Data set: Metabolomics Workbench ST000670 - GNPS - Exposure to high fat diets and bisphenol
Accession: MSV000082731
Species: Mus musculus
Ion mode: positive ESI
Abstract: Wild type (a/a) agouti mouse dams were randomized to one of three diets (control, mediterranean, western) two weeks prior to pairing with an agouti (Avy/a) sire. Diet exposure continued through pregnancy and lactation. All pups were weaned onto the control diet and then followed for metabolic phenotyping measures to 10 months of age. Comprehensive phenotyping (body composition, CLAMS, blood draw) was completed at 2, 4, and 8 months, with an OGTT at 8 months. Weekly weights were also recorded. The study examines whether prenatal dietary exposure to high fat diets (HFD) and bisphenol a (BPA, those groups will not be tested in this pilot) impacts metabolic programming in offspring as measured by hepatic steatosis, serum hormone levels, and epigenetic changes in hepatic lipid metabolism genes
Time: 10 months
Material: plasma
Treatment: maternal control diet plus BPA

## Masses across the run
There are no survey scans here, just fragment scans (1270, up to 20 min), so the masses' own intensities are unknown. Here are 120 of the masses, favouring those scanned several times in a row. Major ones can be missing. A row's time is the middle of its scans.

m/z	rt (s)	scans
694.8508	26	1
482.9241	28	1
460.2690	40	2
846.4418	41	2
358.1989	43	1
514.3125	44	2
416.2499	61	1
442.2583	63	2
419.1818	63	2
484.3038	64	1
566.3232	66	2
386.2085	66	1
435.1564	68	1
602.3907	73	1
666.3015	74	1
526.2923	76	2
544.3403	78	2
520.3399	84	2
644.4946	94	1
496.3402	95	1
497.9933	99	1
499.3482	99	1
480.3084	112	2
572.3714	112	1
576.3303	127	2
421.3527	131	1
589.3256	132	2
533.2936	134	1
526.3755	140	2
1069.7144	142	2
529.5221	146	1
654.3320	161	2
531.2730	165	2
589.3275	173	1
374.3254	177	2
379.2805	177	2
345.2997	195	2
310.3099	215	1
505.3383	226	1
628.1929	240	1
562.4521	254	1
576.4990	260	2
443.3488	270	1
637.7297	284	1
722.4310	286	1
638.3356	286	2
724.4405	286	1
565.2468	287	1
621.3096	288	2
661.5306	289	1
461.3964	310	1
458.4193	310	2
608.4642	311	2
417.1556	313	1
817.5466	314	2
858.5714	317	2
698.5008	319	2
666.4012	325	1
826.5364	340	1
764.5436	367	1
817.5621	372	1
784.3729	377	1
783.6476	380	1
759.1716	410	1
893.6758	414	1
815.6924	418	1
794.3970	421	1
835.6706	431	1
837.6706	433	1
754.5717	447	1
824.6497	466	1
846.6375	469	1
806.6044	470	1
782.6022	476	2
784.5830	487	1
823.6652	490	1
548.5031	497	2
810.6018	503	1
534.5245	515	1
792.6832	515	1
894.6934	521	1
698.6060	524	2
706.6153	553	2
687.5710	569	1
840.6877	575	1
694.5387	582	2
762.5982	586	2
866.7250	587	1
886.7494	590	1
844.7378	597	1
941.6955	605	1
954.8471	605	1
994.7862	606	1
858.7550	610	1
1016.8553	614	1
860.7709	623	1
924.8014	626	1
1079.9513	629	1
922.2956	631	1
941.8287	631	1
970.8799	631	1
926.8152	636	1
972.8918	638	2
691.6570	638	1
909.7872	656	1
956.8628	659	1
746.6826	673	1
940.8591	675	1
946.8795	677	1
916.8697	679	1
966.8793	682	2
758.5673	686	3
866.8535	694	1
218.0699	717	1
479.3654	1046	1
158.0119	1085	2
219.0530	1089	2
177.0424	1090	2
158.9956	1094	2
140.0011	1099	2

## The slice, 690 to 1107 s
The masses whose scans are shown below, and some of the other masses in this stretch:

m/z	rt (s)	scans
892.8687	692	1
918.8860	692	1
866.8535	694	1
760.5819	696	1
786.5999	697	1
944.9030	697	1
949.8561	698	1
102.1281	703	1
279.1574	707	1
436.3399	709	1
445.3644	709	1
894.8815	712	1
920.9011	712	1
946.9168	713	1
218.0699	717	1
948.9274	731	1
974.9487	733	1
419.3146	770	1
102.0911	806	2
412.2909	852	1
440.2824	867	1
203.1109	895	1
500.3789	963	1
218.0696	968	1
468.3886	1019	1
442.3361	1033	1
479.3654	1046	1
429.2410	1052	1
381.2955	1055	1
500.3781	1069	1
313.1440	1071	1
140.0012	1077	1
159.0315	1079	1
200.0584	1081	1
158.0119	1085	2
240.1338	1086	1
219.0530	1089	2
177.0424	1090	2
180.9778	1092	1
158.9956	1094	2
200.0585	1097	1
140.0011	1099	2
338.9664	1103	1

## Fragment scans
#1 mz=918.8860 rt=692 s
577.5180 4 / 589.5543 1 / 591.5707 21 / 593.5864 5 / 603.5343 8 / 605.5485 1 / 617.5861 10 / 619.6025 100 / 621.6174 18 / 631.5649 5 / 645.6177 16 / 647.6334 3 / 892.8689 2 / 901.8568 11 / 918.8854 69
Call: Tentative composition C59H116NO5+.
Fragment ions:
577.5180 = C37H69O4+
591.5707 = C39H75O3+
593.5864 = C39H77O3+
617.5861 = C41H77O3+
619.6025 = C41H79O3+
621.6174 = C41H81O3+
645.6177 = C43H81O3+
901.8568 = C59H113O5+
918.8854 = precursor

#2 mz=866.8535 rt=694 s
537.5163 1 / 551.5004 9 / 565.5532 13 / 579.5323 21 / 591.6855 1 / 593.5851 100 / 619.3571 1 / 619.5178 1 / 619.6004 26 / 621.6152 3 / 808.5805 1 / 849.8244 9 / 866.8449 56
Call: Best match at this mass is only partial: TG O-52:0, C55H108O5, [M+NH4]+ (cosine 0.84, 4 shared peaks).

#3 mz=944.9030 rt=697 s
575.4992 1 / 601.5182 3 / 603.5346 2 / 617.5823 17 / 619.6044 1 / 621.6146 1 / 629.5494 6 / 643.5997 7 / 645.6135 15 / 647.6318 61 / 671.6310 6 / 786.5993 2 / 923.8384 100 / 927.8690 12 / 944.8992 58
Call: The ion is C61H118NO5+. Likely class: Glycerolipids.
Fragment ions:
617.5823 = C41H77O3+
643.5997 = C43H79O3+
645.6135 = C43H81O3+
647.6318 = C43H83O3+
671.6310 = C45H83O3+
927.8690 = C61H115O5+
944.8992 = precursor

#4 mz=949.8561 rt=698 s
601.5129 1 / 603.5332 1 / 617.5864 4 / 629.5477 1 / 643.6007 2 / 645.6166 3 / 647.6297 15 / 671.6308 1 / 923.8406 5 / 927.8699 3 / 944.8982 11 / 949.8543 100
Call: Tentative composition C61H114NaO5+.

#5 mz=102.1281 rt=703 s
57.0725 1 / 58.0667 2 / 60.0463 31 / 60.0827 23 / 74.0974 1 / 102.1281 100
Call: Tentative composition C6H16N+.

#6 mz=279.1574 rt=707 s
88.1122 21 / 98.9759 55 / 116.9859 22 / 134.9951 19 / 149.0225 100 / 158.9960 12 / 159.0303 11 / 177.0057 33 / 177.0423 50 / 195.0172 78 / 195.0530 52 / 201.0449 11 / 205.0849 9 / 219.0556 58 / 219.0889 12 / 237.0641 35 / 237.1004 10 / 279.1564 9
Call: Ion C16H23O4+, likely [M+H]+ of C16H22O4; structure open. Some main peaks are unassigned, so the spectrum may be mixed.

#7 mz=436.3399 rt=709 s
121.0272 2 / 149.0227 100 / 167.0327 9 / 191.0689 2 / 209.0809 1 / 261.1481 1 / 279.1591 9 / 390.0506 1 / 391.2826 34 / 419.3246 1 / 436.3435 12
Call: Ion C26H46NO4+, likely [M+NH4]+ of C26H42O4; structure open. Likely class: Benzene and substituted derivatives. A better scan would help confirm this.
Fragment ions:
149.0227 = C8H5O3+
167.0327 = C8H7O4+
279.1591 = C16H23O4+
391.2826 = C24H39O4+
436.3435 = precursor

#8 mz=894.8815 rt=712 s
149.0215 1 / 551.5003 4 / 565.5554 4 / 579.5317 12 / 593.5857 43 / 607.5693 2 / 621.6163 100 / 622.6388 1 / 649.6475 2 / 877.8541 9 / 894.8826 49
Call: Tentative composition C57H116NO5+.
Fragment ions:
593.5857 = C39H77O3+
621.6163 = C41H81O3+
877.8541 = C57H113O5+
894.8826 = precursor

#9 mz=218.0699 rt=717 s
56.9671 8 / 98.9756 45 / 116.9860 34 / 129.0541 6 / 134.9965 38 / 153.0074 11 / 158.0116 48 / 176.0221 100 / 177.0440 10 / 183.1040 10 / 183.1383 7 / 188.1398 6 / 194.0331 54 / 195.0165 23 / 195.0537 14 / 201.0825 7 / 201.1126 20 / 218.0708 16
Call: Probably not a sample metabolite as such: calcium adduct ion, CaC7H16NO4+.

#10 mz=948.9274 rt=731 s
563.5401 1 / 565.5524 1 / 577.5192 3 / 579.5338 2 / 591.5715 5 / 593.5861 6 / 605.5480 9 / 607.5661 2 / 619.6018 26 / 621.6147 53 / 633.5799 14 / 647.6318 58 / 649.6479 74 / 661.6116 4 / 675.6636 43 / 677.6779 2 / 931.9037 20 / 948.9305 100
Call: Tentative composition C61H122NO5+.
Fragment ions:
591.5715 = C39H75O3+
593.5861 = C39H77O3+
619.6018 = C41H79O3+
621.6147 = C41H81O3+
647.6318 = C43H83O3+
649.6479 = C43H85O3+
675.6636 = C45H87O3+
931.9037 = C61H119O5+
948.9305 = precursor

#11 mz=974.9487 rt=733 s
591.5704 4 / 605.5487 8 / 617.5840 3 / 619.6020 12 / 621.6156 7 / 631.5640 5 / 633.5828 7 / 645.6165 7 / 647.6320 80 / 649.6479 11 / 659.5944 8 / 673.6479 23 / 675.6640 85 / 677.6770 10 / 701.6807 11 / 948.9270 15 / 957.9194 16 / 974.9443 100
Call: Tentative composition C63H124NO5+.
Fragment ions:
591.5704 = C39H75O3+
605.5487 = C39H73O4+
619.6020 = C41H79O3+
621.6156 = C41H81O3+
633.5828 = C41H77O4+
645.6165 = C43H81O3+
647.6320 = C43H83O3+
649.6479 = C43H85O3+
673.6479 = C45H85O3+
675.6640 = C45H87O3+
677.6770 = C45H89O3+
701.6807 = C47H89O3+
948.9270 = C61H122NO5+
957.9194 = C63H121O5+
974.9443 = precursor

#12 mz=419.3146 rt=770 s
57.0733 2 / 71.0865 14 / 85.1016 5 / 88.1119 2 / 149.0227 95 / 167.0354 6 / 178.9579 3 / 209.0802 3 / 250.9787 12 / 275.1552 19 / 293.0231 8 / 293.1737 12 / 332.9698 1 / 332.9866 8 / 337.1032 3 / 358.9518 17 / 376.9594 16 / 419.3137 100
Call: Tentative composition C26H43O4+. This spectrum alone may not be enough to confirm it.
Fragment ions:
71.0865 = C5H11+
85.1016 = C6H13+
149.0227 = C8H5O3+
293.1737 = C17H25O4+
419.3137 = precursor
Possible structures for C26H42O4 [M+H]+ (probability):
0.21 Diisononyl phthalate, CC(C)CCCCCCOC(=O)c1ccccc1C(=O)OCCCCCCC(C)C
0.03 Bis(3,5,5-trimethylhexyl) phthalate, CC(CCOC(=O)c1ccccc1C(=O)OCCC(C)CC(C)(C)C)CC(C)(C)C
0.76 something else

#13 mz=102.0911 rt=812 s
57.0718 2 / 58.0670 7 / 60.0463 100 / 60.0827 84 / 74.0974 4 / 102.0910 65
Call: Tentative composition C5H12NO+.

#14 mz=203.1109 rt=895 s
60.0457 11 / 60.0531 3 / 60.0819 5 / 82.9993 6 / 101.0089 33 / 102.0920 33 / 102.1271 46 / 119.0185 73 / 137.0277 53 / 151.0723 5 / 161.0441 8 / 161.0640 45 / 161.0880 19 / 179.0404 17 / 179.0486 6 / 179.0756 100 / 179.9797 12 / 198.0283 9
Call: Losses from the precursor: C3H6 to 161.0640.

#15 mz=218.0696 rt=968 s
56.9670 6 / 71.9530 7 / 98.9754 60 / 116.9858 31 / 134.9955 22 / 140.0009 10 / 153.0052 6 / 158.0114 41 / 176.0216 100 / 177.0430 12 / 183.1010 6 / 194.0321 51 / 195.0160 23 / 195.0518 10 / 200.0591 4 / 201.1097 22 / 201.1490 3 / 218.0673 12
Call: Probably not a sample metabolite as such: calcium adduct ion, CaC7H16NO4+.

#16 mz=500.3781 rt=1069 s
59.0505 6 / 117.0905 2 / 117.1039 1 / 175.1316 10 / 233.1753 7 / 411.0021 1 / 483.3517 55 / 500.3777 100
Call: Tentatively PPG (8), CC(O)COC(C)COC(C)COC(C)COC(C)COC(C)COC(C)COC(C)CO or a related isomer (C24H50O9, [M+NH4]+). Likely class: Organooxygen compounds.
Fragment ions:
175.1316 = C9H19O3+
233.1753 = C12H25O4+
483.3517 = C24H51O9+
500.3777 = precursor
Possible structures for C24H50O9 [M+NH4]+ (probability):
0.10 PPG (8), CC(O)COC(C)COC(C)COC(C)COC(C)COC(C)COC(C)COC(C)CO
0.07 CC(O)COC(C)COC(C)COC(C)COCC(C)OCC(C)OCC(C)OCC(C)O
0.06 OCCCOCCCOCCCOCCCOCCCOCCCOCCCOCCCO
0.77 something else

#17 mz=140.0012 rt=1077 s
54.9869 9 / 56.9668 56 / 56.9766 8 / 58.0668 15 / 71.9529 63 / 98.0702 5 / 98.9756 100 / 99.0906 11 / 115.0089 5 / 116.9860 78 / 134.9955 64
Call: Likely inorganic or metal-containing ion.

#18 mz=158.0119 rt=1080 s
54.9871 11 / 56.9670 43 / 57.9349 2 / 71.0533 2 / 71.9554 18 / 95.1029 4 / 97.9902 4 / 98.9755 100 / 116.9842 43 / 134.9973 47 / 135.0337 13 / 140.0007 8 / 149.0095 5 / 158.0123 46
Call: Likely inorganic or metal-containing ion.

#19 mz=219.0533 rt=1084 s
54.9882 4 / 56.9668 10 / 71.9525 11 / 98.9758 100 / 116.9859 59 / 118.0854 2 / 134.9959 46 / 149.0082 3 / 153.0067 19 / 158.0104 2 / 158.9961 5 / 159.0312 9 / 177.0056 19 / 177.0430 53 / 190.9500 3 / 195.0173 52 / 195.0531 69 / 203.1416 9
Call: Losses from the precursor: C2H2O to 177.0430, C3H6 to 177.0056.

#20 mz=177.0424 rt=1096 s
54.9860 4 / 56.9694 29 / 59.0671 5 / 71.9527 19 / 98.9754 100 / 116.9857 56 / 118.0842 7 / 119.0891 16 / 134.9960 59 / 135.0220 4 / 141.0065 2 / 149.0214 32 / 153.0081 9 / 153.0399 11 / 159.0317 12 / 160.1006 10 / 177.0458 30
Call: Likely metal adduct ion. A better scan would help confirm this.

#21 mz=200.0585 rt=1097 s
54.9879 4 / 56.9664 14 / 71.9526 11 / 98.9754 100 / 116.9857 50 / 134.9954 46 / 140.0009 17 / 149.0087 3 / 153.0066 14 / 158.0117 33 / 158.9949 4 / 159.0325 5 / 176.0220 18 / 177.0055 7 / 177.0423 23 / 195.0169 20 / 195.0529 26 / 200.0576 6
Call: Probably not a sample metabolite as such: calcium adduct ion, CaC7H14NO3+.

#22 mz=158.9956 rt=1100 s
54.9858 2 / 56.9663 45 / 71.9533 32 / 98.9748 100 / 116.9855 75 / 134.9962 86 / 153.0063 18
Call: Likely inorganic or metal-containing ion.

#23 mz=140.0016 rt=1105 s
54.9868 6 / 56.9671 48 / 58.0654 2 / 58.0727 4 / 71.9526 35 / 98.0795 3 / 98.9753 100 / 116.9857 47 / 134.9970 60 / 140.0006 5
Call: Likely inorganic or metal-containing ion.

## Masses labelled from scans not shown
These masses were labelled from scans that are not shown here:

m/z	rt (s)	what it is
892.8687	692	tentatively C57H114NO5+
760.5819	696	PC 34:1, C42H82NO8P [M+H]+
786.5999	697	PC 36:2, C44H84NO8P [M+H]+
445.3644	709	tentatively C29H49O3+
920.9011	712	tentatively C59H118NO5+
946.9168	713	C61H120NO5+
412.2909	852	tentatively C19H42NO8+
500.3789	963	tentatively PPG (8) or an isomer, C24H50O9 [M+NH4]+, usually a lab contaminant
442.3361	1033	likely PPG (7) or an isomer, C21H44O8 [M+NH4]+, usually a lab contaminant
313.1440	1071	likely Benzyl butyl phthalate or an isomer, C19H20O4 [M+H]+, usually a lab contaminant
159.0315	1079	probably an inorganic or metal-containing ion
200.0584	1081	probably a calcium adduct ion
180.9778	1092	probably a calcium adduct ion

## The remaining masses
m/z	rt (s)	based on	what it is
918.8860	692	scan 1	tentatively C59H116NO5+
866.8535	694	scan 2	not assigned
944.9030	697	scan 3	C61H118NO5+
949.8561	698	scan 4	tentatively C61H114NaO5+
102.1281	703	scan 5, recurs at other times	tentatively C6H16N+ (perhaps background, or a peak's tail)
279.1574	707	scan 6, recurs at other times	probably C16H22O4 [M+H]+ (the spectrum may be mixed) (perhaps background, or a peak's tail)
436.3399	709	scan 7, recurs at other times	probably C26H42O4 [M+NH4]+ (perhaps background, or a peak's tail)
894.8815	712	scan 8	tentatively C57H116NO5+
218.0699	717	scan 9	probably a calcium adduct ion
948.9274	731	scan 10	tentatively C61H122NO5+
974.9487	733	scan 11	tentatively C63H124NO5+
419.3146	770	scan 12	tentatively C26H43O4+
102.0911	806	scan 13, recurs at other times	tentatively C5H12NO+ (perhaps background, or a peak's tail)
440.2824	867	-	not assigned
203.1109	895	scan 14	not assigned
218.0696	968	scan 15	probably a calcium adduct ion
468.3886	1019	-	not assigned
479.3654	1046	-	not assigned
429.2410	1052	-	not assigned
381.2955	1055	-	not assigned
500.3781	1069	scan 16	tentatively PPG (8) or an isomer, C24H50O9 [M+NH4]+, usually a lab contaminant
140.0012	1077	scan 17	probably an inorganic or metal-containing ion
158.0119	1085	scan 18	probably an inorganic or metal-containing ion
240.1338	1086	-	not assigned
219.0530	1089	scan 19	not assigned
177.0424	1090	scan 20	probably a metal adduct ion
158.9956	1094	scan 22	probably an inorganic or metal-containing ion
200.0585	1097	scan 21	probably a calcium adduct ion
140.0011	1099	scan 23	probably an inorganic or metal-containing ion
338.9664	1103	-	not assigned